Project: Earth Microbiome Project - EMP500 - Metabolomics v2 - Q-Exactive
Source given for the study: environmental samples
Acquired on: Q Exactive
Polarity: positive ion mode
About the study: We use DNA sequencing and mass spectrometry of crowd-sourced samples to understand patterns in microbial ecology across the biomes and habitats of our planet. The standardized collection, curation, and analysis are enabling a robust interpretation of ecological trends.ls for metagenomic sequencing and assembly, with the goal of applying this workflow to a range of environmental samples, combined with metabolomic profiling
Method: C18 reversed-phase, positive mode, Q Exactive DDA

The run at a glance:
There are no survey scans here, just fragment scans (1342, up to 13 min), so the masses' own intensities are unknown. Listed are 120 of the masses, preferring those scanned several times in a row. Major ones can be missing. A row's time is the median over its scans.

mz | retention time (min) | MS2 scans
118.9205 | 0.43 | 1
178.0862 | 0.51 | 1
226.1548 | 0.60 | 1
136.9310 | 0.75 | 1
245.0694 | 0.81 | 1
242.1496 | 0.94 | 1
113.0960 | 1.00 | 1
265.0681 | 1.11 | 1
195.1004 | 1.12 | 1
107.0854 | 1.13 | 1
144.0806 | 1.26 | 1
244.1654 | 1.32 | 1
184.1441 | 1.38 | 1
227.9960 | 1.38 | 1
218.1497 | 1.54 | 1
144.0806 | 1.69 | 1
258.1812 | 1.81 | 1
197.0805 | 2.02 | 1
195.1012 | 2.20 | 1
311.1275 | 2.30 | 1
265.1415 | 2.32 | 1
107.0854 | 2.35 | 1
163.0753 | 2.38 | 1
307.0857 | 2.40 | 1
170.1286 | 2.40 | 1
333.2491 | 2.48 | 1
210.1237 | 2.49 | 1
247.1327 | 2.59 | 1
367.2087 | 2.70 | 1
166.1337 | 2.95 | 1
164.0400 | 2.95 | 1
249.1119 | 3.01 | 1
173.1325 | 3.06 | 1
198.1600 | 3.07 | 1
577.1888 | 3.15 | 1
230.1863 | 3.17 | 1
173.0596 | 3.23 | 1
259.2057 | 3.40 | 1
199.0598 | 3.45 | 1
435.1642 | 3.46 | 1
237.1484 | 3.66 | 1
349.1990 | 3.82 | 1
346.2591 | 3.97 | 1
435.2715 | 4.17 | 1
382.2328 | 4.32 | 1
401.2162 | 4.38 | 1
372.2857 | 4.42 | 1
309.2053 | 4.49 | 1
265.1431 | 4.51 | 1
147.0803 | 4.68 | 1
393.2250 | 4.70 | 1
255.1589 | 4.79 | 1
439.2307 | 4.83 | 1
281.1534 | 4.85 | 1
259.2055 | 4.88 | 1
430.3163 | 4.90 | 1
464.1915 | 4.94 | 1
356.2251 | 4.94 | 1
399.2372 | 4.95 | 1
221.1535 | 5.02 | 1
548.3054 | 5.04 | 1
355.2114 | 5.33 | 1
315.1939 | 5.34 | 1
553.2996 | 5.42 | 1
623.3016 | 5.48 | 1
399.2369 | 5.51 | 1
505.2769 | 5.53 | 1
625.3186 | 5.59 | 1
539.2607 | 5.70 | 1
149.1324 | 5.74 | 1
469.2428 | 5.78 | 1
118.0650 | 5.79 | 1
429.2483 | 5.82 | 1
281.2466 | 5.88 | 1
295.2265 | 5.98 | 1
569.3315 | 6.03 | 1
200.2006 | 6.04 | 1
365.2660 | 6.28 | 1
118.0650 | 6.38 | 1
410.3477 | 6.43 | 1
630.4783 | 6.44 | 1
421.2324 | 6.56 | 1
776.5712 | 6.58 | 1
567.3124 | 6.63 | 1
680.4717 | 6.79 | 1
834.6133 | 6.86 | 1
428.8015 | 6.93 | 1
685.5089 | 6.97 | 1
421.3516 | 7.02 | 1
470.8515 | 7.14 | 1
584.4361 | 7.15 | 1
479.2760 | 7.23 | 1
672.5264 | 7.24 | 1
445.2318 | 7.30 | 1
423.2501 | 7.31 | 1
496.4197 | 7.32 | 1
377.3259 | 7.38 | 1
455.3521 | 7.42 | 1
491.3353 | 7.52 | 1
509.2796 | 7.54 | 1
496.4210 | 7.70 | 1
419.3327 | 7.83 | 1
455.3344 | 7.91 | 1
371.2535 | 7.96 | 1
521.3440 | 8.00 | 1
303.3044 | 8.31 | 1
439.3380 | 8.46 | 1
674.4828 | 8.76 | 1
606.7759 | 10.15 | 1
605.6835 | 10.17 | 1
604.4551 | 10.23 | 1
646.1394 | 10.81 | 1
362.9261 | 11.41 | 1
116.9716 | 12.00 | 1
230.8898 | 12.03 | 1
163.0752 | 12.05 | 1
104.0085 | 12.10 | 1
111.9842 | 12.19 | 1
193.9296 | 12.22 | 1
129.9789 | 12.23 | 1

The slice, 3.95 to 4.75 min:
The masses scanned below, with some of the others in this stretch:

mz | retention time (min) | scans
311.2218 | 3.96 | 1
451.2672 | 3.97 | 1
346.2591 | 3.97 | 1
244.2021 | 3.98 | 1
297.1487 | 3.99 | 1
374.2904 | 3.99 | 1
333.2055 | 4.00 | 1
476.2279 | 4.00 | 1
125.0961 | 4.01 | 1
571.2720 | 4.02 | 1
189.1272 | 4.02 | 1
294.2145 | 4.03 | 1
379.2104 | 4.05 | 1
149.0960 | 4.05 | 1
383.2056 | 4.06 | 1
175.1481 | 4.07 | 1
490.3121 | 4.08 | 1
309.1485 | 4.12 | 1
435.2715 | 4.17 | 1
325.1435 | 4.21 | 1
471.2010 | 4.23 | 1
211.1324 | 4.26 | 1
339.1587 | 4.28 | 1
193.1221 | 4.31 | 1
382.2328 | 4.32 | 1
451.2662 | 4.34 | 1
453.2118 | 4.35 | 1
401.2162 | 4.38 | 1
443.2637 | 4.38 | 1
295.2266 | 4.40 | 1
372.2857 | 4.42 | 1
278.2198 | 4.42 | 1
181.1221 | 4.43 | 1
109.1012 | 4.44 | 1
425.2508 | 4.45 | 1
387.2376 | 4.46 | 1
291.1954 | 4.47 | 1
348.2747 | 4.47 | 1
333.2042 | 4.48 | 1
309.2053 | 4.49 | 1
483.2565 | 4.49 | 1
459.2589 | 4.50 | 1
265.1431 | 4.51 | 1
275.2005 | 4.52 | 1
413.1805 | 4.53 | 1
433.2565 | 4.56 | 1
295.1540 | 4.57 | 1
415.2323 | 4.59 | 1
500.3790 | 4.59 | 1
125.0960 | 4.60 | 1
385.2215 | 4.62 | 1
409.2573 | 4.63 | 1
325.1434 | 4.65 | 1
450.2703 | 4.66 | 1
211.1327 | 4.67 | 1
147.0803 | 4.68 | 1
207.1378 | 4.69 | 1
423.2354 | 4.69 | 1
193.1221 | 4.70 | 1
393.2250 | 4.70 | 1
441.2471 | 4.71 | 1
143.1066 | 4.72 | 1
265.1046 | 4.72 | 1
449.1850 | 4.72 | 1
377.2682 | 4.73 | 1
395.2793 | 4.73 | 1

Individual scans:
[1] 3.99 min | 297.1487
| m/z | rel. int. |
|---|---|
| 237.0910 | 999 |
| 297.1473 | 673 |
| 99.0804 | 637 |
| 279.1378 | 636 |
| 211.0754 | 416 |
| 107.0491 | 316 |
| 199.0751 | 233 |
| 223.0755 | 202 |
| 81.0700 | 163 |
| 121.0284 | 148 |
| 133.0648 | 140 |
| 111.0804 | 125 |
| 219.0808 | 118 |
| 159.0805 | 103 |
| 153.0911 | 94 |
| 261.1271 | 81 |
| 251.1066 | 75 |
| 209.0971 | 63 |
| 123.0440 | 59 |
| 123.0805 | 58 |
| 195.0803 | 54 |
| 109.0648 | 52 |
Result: Composition C19H21O3+; not identified further.
Assigned peaks:
297.1473 precursor
279.1378 C19H19O2+ (H2O lost)
261.1271 C19H17O+ (2 H2O lost)
251.1066 C17H15O2+ (C2H6O lost)
237.0910 C16H13O2+ (C3H8O lost)
223.0755 C15H11O2+ (C4H10O lost)
219.0808 C16H11O+
211.0754 C14H11O2+ (C5H10O lost)
199.0751 C13H11O2+ (C6H10O lost)
195.0803 C14H11O+
159.0805 C11H11O+
153.0911 C9H13O2+
133.0648 C9H9O+
123.0805 C8H11O+
123.0440 C7H7O2+
121.0284 C7H5O2+
111.0804 C7H11O+
109.0648 C7H9O+
107.0491 C7H7O+
99.0804 C6H11O+
81.0700 C6H9+

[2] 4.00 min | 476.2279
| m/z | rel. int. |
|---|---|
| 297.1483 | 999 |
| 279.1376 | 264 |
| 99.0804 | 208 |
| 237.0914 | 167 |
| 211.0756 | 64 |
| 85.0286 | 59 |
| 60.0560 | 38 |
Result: Ion C25H34NO8+, likely [M+NH4]+ of C25H30O8; structure open.
Chance of each structure for C25H30O8 [M+NH4]+:
O=C1CCCCc2ccc(O)c(c2)-c2cc(ccc2OC2OC(CO)C(O)C(O)C2O)CC1, p=0.14
O=C1CCCCc2ccc(OC3OC(CO)C(O)C(O)C3O)c(c2)Oc2ccc(cc2)CC1, p=0.11
something else, p=0.75
Assigned peaks:
297.1483 C19H21O3+
279.1376 C19H19O2+
237.0914 C16H13O2+
211.0756 C14H11O2+
99.0804 C6H11O+
85.0286 C4H5O2+

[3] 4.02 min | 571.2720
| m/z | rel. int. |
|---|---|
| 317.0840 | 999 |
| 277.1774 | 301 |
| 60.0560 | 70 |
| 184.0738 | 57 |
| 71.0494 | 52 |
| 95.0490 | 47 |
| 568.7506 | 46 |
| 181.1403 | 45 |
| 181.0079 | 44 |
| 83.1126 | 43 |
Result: Ion formula probably C26H44NaO12+.
Assigned peaks:
317.0840 C11H18NaO9+
277.1774 C15H26NaO3+
95.0490 C6H7O+
71.0494 C4H7O+

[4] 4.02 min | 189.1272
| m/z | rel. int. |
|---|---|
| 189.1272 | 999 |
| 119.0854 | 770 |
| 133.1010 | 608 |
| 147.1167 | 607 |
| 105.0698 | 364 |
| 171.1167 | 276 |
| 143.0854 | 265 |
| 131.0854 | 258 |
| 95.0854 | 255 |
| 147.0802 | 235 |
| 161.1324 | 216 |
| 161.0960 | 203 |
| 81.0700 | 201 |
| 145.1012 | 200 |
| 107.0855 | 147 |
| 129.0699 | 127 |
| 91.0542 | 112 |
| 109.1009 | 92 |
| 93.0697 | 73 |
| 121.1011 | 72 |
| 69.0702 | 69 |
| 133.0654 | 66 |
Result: Composition C13H17O+; not identified further.
Assigned peaks:
189.1272 precursor
171.1167 C13H15+ (H2O lost)
161.1324 C12H17+ (CO lost)
161.0960 C11H13O+ (C2H4 lost)
147.1167 C11H15+ (C2H2O lost)
147.0802 C10H11O+ (C3H6 lost)
145.1012 C11H13+ (C2H4O lost)
143.0854 C11H11+ (C2H6O lost)
133.1010 C10H13+ (C3H4O lost)
133.0654 C9H9O+ (C4H8 lost)
131.0854 C10H11+ (C3H6O lost)
129.0699 C10H9+ (C3H8O lost)
121.1011 C9H13+ (C4H4O lost)
119.0854 C9H11+ (C4H6O lost)
109.1009 C8H13+ (C5H4O lost)
107.0855 C8H11+ (C5H6O lost)
105.0698 C8H9+ (C5H8O lost)
95.0854 C7H11+ (C6H6O lost)
93.0697 C7H9+ (C6H8O lost)
91.0542 C7H7+ (C6H10O lost)
81.0700 C6H9+
69.0702 C5H9+

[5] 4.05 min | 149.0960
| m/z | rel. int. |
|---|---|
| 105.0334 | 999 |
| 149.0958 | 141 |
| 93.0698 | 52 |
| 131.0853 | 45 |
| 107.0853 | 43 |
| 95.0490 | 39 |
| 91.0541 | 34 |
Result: Composition C10H13O+; not identified further.
Assigned peaks:
149.0958 precursor
131.0853 C10H11+ (H2O lost)
107.0853 C8H11+ (C2H2O lost)
105.0334 C7H5O+ (C3H8 lost)
93.0698 C7H9+ (C3H4O lost)

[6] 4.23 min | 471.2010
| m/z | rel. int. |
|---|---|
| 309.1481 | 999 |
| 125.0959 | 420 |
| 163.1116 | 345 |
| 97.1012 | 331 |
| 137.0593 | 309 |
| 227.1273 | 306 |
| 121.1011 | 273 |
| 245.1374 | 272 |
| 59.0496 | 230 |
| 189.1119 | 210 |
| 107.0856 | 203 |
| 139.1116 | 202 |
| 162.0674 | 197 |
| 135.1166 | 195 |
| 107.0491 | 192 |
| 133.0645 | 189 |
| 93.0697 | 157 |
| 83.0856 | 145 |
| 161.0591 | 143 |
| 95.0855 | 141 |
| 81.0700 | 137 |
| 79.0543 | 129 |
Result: Ion formula probably C26H31O8+.
Assigned peaks:
309.1481 C20H21O3+
245.1374 C12H21O5+
227.1273 C12H19O4+
189.1119 C9H17O4+
163.1116 C11H15O+
162.0674 C10H10O2+•
161.0591 C10H9O2+
139.1116 C9H15O+
137.0593 C8H9O2+
135.1166 C10H15+
133.0645 C9H9O+
125.0959 C8H13O+
121.1011 C9H13+
107.0856 C8H11+
107.0491 C7H7O+
97.1012 C7H13+
95.0855 C7H11+
93.0697 C7H9+
83.0856 C6H11+
81.0700 C6H9+
79.0543 C6H7+
59.0496 C3H7O+

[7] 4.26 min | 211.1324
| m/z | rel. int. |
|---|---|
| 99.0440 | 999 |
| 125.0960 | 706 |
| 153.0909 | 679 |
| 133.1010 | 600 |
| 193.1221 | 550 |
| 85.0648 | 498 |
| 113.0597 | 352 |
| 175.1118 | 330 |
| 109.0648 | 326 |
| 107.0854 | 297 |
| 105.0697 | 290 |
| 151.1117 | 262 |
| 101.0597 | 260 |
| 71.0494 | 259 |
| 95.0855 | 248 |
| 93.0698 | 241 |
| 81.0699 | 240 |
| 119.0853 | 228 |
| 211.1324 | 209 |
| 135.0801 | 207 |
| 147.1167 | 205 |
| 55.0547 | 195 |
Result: Composition C12H19O3+; not identified further.
Assigned peaks:
211.1324 precursor
193.1221 C12H17O2+ (H2O lost)
175.1118 C12H15O+ (2 H2O lost)
153.0909 C9H13O2+ (C3H6O lost)
151.1117 C10H15O+ (C2H4O2 lost)
147.1167 C11H15+ (CH2O2 + H2O lost)
135.0801 C9H11O+ (C3H8O2 lost)
133.1010 C10H13+ (C2H6O3 lost)
125.0960 C8H13O+ (C4H6O2 lost)
119.0853 C9H11+ (C3H8O3 lost)
113.0597 C6H9O2+ (C6H10O lost)
109.0648 C7H9O+
107.0854 C8H11+
105.0697 C8H9+
101.0597 C5H9O2+
99.0440 C5H7O2+
95.0855 C7H11+
93.0698 C7H9+
85.0648 C5H9O+
81.0699 C6H9+
71.0494 C4H7O+
55.0547 C4H7+

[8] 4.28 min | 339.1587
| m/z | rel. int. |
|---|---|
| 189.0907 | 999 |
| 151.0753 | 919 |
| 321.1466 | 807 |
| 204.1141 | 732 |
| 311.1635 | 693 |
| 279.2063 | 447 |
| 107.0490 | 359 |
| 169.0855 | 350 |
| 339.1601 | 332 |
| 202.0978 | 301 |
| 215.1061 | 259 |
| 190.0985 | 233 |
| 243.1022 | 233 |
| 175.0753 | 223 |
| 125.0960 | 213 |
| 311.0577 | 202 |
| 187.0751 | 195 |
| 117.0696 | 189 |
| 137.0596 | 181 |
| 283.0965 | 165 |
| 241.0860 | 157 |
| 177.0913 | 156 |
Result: Composition C21H23O4+; not identified further.
Assigned peaks:
339.1601 precursor
311.1635 C20H23O3+ (CO lost)
283.0965 C17H15O4+ (C4H8 lost)
243.1022 C15H15O3+ (C6H8O lost)
241.0860 C15H13O3+ (C6H10O lost)
215.1061 C14H15O2+
204.1141 C13H16O2+•
202.0978 C13H14O2+•
190.0985 C12H14O2+•
189.0907 C12H13O2+
187.0751 C12H11O2+
177.0913 C11H13O2+
175.0753 C11H11O2+
169.0855 C9H13O3+
151.0753 C9H11O2+
137.0596 C8H9O2+
125.0960 C8H13O+
117.0696 C9H9+
107.0490 C7H7O+

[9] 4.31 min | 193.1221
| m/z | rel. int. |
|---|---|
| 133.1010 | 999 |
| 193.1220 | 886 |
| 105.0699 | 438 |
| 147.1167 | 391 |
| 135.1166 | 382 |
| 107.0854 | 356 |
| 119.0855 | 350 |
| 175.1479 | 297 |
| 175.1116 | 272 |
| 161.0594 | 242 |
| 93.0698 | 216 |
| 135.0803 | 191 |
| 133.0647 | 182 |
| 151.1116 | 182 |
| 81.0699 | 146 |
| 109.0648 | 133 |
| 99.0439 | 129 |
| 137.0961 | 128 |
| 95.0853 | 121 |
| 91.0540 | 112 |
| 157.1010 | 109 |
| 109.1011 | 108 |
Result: Composition C12H17O2+; not identified further.
Assigned peaks:
193.1220 precursor
175.1116 C12H15O+ (H2O lost)
157.1010 C12H13+ (2 H2O lost)
151.1116 C10H15O+ (C2H2O lost)
147.1167 C11H15+ (CH2O2 lost)
137.0961 C9H13O+ (C3H4O lost)
135.1166 C10H15+ (C2H2O2 lost)
135.0803 C9H11O+ (C3H6O lost)
133.1010 C10H13+ (C2H4O2 lost)
133.0647 C9H9O+ (C3H8O lost)
119.0855 C9H11+ (C3H6O2 lost)
109.1011 C8H13+ (C4H4O2 lost)
109.0648 C7H9O+ (C5H8O lost)
107.0854 C8H11+ (C4H6O2 lost)
105.0699 C8H9+ (C4H8O2 lost)
99.0439 C5H7O2+ (C7H10 lost)
95.0853 C7H11+ (C5H6O2 lost)
93.0698 C7H9+
91.0540 C7H7+
81.0699 C6H9+

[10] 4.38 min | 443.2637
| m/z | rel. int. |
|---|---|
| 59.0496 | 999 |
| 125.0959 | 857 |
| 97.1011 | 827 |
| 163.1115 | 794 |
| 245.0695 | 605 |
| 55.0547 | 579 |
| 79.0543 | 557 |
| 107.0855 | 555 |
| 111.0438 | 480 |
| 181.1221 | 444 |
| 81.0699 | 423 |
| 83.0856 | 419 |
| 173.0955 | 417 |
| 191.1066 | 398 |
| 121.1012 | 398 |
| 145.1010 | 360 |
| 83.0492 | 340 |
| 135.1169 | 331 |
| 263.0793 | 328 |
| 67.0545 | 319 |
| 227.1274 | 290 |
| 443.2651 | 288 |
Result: Level 4: C23H39O8+.
Assigned peaks:
443.2651 precursor
227.1274 C12H19O4+
191.1066 C12H15O2+
181.1221 C11H17O2+
173.0955 C12H13O+
163.1115 C11H15O+
145.1010 C11H13+
135.1169 C10H15+
125.0959 C8H13O+
121.1012 C9H13+
111.0438 C6H7O2+
107.0855 C8H11+
97.1011 C7H13+
83.0856 C6H11+
83.0492 C5H7O+
81.0699 C6H9+
79.0543 C6H7+
67.0545 C5H7+
59.0496 C3H7O+
55.0547 C4H7+

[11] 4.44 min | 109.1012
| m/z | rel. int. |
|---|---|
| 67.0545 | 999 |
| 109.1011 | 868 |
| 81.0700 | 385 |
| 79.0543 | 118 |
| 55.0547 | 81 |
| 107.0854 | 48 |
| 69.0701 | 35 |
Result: Composition C8H13+; not identified further.
Assigned peaks:
109.1011 precursor
81.0700 C6H9+ (C2H4 lost)
79.0543 C6H7+ (C2H6 lost)
67.0545 C5H7+ (C3H6 lost)
55.0547 C4H7+ (C4H6 lost)

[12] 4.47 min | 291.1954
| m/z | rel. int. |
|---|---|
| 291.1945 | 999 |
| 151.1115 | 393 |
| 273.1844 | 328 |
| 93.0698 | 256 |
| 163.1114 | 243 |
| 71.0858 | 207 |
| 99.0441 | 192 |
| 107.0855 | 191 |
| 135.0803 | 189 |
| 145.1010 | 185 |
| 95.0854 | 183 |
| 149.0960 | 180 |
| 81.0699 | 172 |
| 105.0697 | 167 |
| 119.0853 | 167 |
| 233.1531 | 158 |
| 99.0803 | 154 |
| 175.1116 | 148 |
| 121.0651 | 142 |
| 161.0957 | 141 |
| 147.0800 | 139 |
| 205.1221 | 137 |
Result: Composition C18H27O3+; not identified further.
Assigned peaks:
291.1945 precursor
273.1844 C18H25O2+ (H2O lost)
233.1531 C15H21O2+ (C3H6O lost)
205.1221 C13H17O2+ (C5H10O lost)
175.1116 C12H15O+
163.1114 C11H15O+
161.0957 C11H13O+
151.1115 C10H15O+
149.0960 C10H13O+
147.0800 C10H11O+
145.1010 C11H13+
135.0803 C9H11O+
121.0651 C8H9O+
119.0853 C9H11+
107.0855 C8H11+
105.0697 C8H9+
99.0803 C6H11O+
99.0441 C5H7O2+
95.0854 C7H11+
93.0698 C7H9+
81.0699 C6H9+
71.0858 C5H11+

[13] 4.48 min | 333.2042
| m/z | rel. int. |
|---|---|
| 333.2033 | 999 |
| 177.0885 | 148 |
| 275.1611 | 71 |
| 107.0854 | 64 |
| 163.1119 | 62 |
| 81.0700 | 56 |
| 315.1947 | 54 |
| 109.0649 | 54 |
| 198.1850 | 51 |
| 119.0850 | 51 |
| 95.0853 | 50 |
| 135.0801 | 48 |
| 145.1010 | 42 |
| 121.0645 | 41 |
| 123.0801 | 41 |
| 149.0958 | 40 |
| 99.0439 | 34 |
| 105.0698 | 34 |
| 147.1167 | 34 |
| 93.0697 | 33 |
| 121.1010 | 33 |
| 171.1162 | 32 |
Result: Ion formula probably C18H30NaO4+.
Assigned peaks:
333.2033 precursor
275.1611 C15H24NaO3+ (C3H6O lost)
177.0885 C9H14NaO2+
171.1162 C13H15+
163.1119 C11H15O+
149.0958 C10H13O+
147.1167 C11H15+
145.1010 C11H13+
135.0801 C9H11O+
123.0801 C8H11O+
121.1010 C9H13+
121.0645 C8H9O+
119.0850 C9H11+
109.0649 C7H9O+
107.0854 C8H11+
105.0698 C8H9+
99.0439 C5H7O2+
95.0853 C7H11+
93.0697 C7H9+
81.0700 C6H9+

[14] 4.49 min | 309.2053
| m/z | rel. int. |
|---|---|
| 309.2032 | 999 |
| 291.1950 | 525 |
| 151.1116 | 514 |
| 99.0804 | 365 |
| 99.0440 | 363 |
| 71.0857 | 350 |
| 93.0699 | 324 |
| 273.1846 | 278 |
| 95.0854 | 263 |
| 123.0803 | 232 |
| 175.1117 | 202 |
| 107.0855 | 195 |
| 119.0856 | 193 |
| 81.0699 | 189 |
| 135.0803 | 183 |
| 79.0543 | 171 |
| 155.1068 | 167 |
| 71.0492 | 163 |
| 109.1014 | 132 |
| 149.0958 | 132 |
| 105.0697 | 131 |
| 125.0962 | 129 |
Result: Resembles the [M+H-H2O]+ spectrum of FA 18:3;O2 (m/z 293.2111); the precursor differs by +O. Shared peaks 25, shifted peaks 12. Ion formula C18H29O4+. The formula is firmer than the structure.
Assigned peaks:
309.2032 precursor
291.1950 C18H27O3+ (H2O lost)
175.1117 C12H15O+
151.1116 C10H15O+
149.0958 C10H13O+
135.0803 C9H11O+
125.0962 C8H13O+
123.0803 C8H11O+
119.0856 C9H11+
109.1014 C8H13+
107.0855 C8H11+
105.0697 C8H9+
99.0804 C6H11O+
99.0440 C5H7O2+
95.0854 C7H11+
93.0699 C7H9+
81.0699 C6H9+
79.0543 C6H7+
71.0857 C5H11+
71.0492 C4H7O+

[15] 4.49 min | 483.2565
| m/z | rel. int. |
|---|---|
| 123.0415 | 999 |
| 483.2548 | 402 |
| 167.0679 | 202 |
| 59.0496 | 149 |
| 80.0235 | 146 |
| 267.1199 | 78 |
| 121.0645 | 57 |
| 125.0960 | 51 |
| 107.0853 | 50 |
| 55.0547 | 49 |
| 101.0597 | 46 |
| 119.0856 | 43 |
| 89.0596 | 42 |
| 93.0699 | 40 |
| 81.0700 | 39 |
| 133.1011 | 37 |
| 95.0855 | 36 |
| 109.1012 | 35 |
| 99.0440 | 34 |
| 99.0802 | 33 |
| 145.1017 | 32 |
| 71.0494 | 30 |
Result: Ion formula probably C23H40NaO9+. This ion alone may not settle the call.
Assigned peaks:
483.2548 precursor
267.1199 C12H20NaO5+
167.0679 C7H12NaO3+
125.0960 C8H13O+
123.0415 C5H8NaO2+
121.0645 C8H9O+
119.0856 C9H11+
107.0853 C8H11+
101.0597 C5H9O2+
93.0699 C7H9+
89.0596 C4H9O2+
59.0496 C3H7O+
55.0547 C4H7+

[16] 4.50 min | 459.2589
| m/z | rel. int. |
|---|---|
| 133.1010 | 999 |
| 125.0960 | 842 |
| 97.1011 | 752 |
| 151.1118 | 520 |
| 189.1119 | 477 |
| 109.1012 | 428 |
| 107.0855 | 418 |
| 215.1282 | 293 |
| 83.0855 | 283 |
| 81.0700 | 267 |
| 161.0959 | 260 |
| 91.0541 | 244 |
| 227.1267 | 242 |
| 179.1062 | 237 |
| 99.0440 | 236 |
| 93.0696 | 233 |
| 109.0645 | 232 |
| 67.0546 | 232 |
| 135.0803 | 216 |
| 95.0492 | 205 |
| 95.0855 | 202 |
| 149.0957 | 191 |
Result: Ion formula probably C23H39O9+.
Assigned peaks:
227.1267 C12H19O4+
215.1282 C11H19O4+
189.1119 C9H17O4+
179.1062 C11H15O2+
161.0959 C11H13O+
151.1118 C10H15O+
149.0957 C10H13O+
135.0803 C9H11O+
133.1010 C10H13+
125.0960 C8H13O+
109.1012 C8H13+
109.0645 C7H9O+
107.0855 C8H11+
99.0440 C5H7O2+
97.1011 C7H13+
95.0855 C7H11+
95.0492 C6H7O+
93.0696 C7H9+
91.0541 C7H7+
83.0855 C6H11+
81.0700 C6H9+
67.0546 C5H7+

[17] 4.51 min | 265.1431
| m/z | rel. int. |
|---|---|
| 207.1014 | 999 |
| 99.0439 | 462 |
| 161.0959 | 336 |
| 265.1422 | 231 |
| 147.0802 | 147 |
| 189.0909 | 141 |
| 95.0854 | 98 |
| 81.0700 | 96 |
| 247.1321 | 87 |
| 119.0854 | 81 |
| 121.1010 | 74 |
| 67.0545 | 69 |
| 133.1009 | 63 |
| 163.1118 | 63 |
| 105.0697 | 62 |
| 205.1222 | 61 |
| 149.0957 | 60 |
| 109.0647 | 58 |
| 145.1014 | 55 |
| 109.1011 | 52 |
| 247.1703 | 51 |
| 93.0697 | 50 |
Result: Composition C15H21O4+; not identified further.
Assigned peaks:
265.1422 precursor
247.1321 C15H19O3+ (H2O lost)
207.1014 C12H15O3+ (C3H6O lost)
205.1222 C13H17O2+ (C2H4O2 lost)
189.0909 C12H13O2+ (C3H8O2 lost)
163.1118 C11H15O+
161.0959 C11H13O+
149.0957 C10H13O+
147.0802 C10H11O+
145.1014 C11H13+
133.1009 C10H13+
121.1010 C9H13+
119.0854 C9H11+
109.1011 C8H13+
109.0647 C7H9O+
105.0697 C8H9+
99.0439 C5H7O2+
95.0854 C7H11+
93.0697 C7H9+
81.0700 C6H9+
67.0545 C5H7+

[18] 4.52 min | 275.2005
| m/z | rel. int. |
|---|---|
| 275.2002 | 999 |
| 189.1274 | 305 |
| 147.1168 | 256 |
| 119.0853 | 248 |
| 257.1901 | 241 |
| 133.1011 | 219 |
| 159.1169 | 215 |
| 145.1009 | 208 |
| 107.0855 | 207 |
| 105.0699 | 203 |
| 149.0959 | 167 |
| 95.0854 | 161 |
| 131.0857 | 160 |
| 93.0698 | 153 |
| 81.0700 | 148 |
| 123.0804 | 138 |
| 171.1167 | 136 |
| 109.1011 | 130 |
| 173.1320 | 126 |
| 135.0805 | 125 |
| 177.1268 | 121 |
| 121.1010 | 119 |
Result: Composition C18H27O2+; not identified further.
Assigned peaks:
275.2002 precursor
257.1901 C18H25O+ (H2O lost)
189.1274 C13H17O+ (C5H10O lost)
177.1268 C12H17O+ (C6H10O lost)
173.1320 C13H17+
171.1167 C13H15+
159.1169 C12H15+
149.0959 C10H13O+
147.1168 C11H15+
145.1009 C11H13+
135.0805 C9H11O+
133.1011 C10H13+
131.0857 C10H11+
123.0804 C8H11O+
121.1010 C9H13+
119.0853 C9H11+
109.1011 C8H13+
107.0855 C8H11+
105.0699 C8H9+
95.0854 C7H11+
93.0698 C7H9+
81.0700 C6H9+

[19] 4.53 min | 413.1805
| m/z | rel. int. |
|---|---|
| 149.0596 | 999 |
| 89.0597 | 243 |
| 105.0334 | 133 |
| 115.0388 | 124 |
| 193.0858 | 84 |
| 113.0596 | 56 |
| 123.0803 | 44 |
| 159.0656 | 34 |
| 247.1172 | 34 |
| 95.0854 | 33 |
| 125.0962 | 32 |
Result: Ion C20H29O9+, likely [M+H]+ of C20H28O9; structure open. Class: Benzene and substituted derivatives.
Assigned peaks:
193.0858 C11H13O3+
149.0596 C9H9O2+
123.0803 C8H11O+
115.0388 C5H7O3+
113.0596 C6H9O2+
105.0334 C7H5O+
89.0597 C4H9O2+

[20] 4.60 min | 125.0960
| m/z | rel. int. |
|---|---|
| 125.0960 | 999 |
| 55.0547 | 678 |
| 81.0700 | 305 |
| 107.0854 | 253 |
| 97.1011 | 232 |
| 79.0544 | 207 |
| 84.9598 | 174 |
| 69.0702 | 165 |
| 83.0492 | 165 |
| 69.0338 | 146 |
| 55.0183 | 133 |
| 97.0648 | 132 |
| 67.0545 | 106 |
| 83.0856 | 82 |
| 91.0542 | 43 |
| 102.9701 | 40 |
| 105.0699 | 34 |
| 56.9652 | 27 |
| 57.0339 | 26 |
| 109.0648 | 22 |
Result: Composition C8H13O+; not identified further.
Assigned peaks:
125.0960 precursor
107.0854 C8H11+ (H2O lost)
97.1011 C7H13+ (CO lost)
97.0648 C6H9O+ (C2H4 lost)
91.0542 C7H7+
83.0856 C6H11+ (C2H2O lost)
83.0492 C5H7O+ (C3H6 lost)
81.0700 C6H9+ (C2H4O lost)
79.0544 C6H7+ (C2H6O lost)
69.0702 C5H9+ (C3H4O lost)
69.0338 C4H5O+ (C4H8 lost)
67.0545 C5H7+ (C3H6O lost)
55.0547 C4H7+ (C4H6O lost)
55.0183 C3H3O+ (C5H10 lost)

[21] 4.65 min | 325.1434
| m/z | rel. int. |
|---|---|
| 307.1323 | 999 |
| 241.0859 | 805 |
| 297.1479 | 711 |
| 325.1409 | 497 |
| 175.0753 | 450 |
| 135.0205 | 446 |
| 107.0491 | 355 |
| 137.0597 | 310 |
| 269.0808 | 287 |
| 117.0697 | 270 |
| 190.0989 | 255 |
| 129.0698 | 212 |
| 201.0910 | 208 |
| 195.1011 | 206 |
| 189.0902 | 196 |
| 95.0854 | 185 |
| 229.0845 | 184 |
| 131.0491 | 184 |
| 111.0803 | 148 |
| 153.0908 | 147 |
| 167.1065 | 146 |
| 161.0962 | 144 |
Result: Composition C20H21O4+; not identified further.
Assigned peaks:
325.1409 precursor
307.1323 C20H19O3+ (H2O lost)
297.1479 C19H21O3+ (CO lost)
269.0808 C16H13O4+ (C4H8 lost)
241.0859 C15H13O3+ (C5H8O lost)
201.0910 C13H13O2+
195.1011 C11H15O3+
190.0989 C12H14O2+•
189.0902 C12H13O2+
175.0753 C11H11O2+
167.1065 C10H15O2+
161.0962 C11H13O+
153.0908 C9H13O2+
137.0597 C8H9O2+
131.0491 C9H7O+
129.0698 C10H9+
117.0697 C9H9+
111.0803 C7H11O+
107.0491 C7H7O+
95.0854 C7H11+

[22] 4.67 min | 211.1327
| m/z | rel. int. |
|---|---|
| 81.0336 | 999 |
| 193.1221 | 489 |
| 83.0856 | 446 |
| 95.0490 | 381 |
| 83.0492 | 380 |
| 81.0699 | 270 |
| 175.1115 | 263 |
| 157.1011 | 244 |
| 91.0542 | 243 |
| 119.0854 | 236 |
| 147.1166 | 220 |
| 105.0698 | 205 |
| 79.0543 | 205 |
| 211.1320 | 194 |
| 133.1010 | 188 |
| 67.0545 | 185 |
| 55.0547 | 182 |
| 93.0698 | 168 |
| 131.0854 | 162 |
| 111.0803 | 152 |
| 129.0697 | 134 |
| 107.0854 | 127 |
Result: Composition C12H19O3+; not identified further.
Assigned peaks:
211.1320 precursor
193.1221 C12H17O2+ (H2O lost)
175.1115 C12H15O+ (2 H2O lost)
157.1011 C12H13+ (3 H2O lost)
147.1166 C11H15+ (CH2O2 + H2O lost)
133.1010 C10H13+ (C2H6O3 lost)
131.0854 C10H11+
129.0697 C10H9+
119.0854 C9H11+ (C3H8O3 lost)
111.0803 C7H11O+
107.0854 C8H11+
105.0698 C8H9+
95.0490 C6H7O+
93.0698 C7H9+
91.0542 C7H7+
83.0856 C6H11+
83.0492 C5H7O+
81.0699 C6H9+
81.0336 C5H5O+
79.0543 C6H7+
67.0545 C5H7+
55.0547 C4H7+

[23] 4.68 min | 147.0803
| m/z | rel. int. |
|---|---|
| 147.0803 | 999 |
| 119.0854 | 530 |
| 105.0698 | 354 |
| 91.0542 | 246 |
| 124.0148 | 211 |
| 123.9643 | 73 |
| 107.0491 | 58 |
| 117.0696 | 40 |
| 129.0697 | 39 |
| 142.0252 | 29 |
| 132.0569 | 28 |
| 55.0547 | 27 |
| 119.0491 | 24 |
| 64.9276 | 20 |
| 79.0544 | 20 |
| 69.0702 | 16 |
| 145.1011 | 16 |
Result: Composition C10H11O+; not identified further.
Assigned peaks:
147.0803 precursor
129.0697 C10H9+ (H2O lost)
119.0854 C9H11+ (CO lost)
119.0491 C8H7O+ (C2H4 lost)
117.0696 C9H9+ (CH2O lost)
107.0491 C7H7O+ (C3H4 lost)
105.0698 C8H9+ (C2H2O lost)
91.0542 C7H7+ (C3H4O lost)
55.0547 C4H7+ (C6H4O lost)

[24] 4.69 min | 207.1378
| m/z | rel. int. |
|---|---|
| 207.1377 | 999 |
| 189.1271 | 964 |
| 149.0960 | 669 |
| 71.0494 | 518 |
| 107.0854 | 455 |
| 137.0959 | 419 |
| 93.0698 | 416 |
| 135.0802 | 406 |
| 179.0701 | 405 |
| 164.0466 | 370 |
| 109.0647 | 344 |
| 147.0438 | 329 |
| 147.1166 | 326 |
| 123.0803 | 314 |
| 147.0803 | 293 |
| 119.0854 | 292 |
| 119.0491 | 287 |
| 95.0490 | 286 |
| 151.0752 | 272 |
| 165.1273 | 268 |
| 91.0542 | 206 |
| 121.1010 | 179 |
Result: Composition C13H19O2+; not identified further.
Assigned peaks:
207.1377 precursor
189.1271 C13H17O+ (H2O lost)
165.1273 C11H17O+ (C2H2O lost)
151.0752 C9H11O2+ (C4H8 lost)
149.0960 C10H13O+ (C3H6O lost)
147.1166 C11H15+ (C2H4O2 lost)
147.0803 C10H11O+ (C3H8O lost)
137.0959 C9H13O+ (C4H6O lost)
135.0802 C9H11O+ (C4H8O lost)
123.0803 C8H11O+ (C5H8O lost)
121.1010 C9H13+ (C4H6O2 lost)
119.0854 C9H11+ (C4H8O2 lost)
119.0491 C8H7O+ (C5H12O lost)
109.0647 C7H9O+ (C6H10O lost)
107.0854 C8H11+
95.0490 C6H7O+
93.0698 C7H9+
91.0542 C7H7+
71.0494 C4H7O+

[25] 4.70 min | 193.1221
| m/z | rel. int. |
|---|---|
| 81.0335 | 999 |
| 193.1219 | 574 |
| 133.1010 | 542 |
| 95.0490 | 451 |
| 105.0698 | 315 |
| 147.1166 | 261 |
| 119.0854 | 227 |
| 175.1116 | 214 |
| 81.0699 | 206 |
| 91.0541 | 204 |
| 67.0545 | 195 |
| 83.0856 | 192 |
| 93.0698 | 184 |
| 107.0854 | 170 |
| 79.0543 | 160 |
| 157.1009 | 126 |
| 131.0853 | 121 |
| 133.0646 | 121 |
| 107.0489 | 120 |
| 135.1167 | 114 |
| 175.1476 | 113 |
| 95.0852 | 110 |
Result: Composition C12H17O2+; not identified further.
Assigned peaks:
193.1219 precursor
175.1116 C12H15O+ (H2O lost)
157.1009 C12H13+ (2 H2O lost)
147.1166 C11H15+ (CH2O2 lost)
135.1167 C10H15+ (C2H2O2 lost)
133.1010 C10H13+ (C2H4O2 lost)
133.0646 C9H9O+ (C3H8O lost)
131.0853 C10H11+ (C2H6O2 lost)
119.0854 C9H11+ (C3H6O2 lost)
107.0854 C8H11+ (C4H6O2 lost)
107.0489 C7H7O+ (C5H10O lost)
105.0698 C8H9+ (C4H8O2 lost)
95.0852 C7H11+ (C5H6O2 lost)
95.0490 C6H7O+ (C6H10O lost)
93.0698 C7H9+
91.0541 C7H7+
83.0856 C6H11+
81.0699 C6H9+
81.0335 C5H5O+
79.0543 C6H7+
67.0545 C5H7+

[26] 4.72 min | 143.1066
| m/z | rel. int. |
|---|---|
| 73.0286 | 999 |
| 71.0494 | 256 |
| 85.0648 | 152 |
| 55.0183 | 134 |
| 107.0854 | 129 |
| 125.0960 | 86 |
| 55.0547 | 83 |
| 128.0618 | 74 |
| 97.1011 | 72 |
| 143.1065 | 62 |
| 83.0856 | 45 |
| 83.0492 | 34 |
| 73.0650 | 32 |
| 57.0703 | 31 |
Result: Composition C8H15O2+; not identified further.
Assigned peaks:
143.1065 precursor
125.0960 C8H13O+ (H2O lost)
107.0854 C8H11+ (2 H2O lost)
97.1011 C7H13+ (CH2O2 lost)
85.0648 C5H9O+ (C3H6O lost)
83.0856 C6H11+ (C2H4O2 lost)
73.0286 C3H5O2+ (C5H10 lost)
71.0494 C4H7O+ (C4H8O lost)
55.0547 C4H7+ (C4H8O2 lost)
55.0183 C3H3O+ (C5H12O lost)

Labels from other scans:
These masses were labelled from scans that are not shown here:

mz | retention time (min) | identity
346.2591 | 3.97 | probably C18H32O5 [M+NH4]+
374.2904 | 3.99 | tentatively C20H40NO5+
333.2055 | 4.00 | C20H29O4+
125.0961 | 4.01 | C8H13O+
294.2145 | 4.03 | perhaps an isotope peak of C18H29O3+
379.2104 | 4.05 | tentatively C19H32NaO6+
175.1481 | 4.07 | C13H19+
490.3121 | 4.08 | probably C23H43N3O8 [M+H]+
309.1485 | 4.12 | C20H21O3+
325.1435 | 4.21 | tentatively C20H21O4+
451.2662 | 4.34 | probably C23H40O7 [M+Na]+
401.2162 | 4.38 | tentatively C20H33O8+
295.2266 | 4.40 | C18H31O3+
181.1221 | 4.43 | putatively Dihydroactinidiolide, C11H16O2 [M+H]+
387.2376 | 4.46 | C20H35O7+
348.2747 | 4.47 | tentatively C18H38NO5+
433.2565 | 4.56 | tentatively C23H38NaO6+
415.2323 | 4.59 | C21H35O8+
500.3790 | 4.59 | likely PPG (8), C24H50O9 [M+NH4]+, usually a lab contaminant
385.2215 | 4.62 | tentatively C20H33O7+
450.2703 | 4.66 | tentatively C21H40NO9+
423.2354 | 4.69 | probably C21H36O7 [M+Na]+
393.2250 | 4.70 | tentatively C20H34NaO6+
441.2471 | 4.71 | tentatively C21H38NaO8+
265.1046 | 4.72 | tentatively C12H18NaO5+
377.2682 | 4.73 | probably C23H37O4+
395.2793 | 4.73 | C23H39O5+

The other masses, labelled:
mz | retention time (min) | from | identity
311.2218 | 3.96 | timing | probably [M+H-H2O]+ of the molecule that gives 346.2591 (C18H32O5)
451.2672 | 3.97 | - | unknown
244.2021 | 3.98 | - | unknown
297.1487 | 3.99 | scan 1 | C19H21O3+
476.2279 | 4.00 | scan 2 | probably C25H30O8 [M+NH4]+
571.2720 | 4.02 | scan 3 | tentatively C26H44NaO12+
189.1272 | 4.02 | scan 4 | C13H17O+
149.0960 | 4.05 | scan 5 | C10H13O+
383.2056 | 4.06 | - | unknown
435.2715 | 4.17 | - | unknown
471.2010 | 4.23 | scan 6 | tentatively C26H31O8+
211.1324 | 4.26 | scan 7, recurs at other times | C12H19O3+ (perhaps background, or a peak's tail)
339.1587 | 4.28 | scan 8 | C21H23O4+
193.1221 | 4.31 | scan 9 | C12H17O2+
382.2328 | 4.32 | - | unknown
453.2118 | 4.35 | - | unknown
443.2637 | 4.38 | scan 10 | C23H39O8+
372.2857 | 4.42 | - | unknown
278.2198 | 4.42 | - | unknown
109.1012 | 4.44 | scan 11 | C8H13+
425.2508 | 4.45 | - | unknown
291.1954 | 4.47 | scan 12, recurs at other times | C18H27O3+ (perhaps background, or a peak's tail)
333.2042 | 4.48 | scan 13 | tentatively C18H30NaO4+
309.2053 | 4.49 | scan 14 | C18H29O4+
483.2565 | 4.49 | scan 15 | tentatively C23H40NaO9+
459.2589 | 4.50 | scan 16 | tentatively C23H39O9+
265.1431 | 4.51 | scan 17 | C15H21O4+
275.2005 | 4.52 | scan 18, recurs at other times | C18H27O2+ (perhaps background, or a peak's tail)
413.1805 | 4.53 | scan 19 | probably C20H28O9 [M+H]+
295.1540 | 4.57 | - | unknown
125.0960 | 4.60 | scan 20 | C8H13O+
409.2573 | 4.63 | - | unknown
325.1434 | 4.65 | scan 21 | C20H21O4+
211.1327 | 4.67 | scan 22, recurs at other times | C12H19O3+ (perhaps background, or a peak's tail)
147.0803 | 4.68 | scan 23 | C10H11O+
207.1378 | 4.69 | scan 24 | C13H19O2+
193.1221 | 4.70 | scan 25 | C12H17O2+
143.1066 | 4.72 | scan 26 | C8H15O2+
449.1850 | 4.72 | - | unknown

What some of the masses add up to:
- At 3.97 min, 2 masses probably come from one molecule, C18H32O5: 346.2591 [M+NH4]+ and 311.2218 [M+H-H2O]+.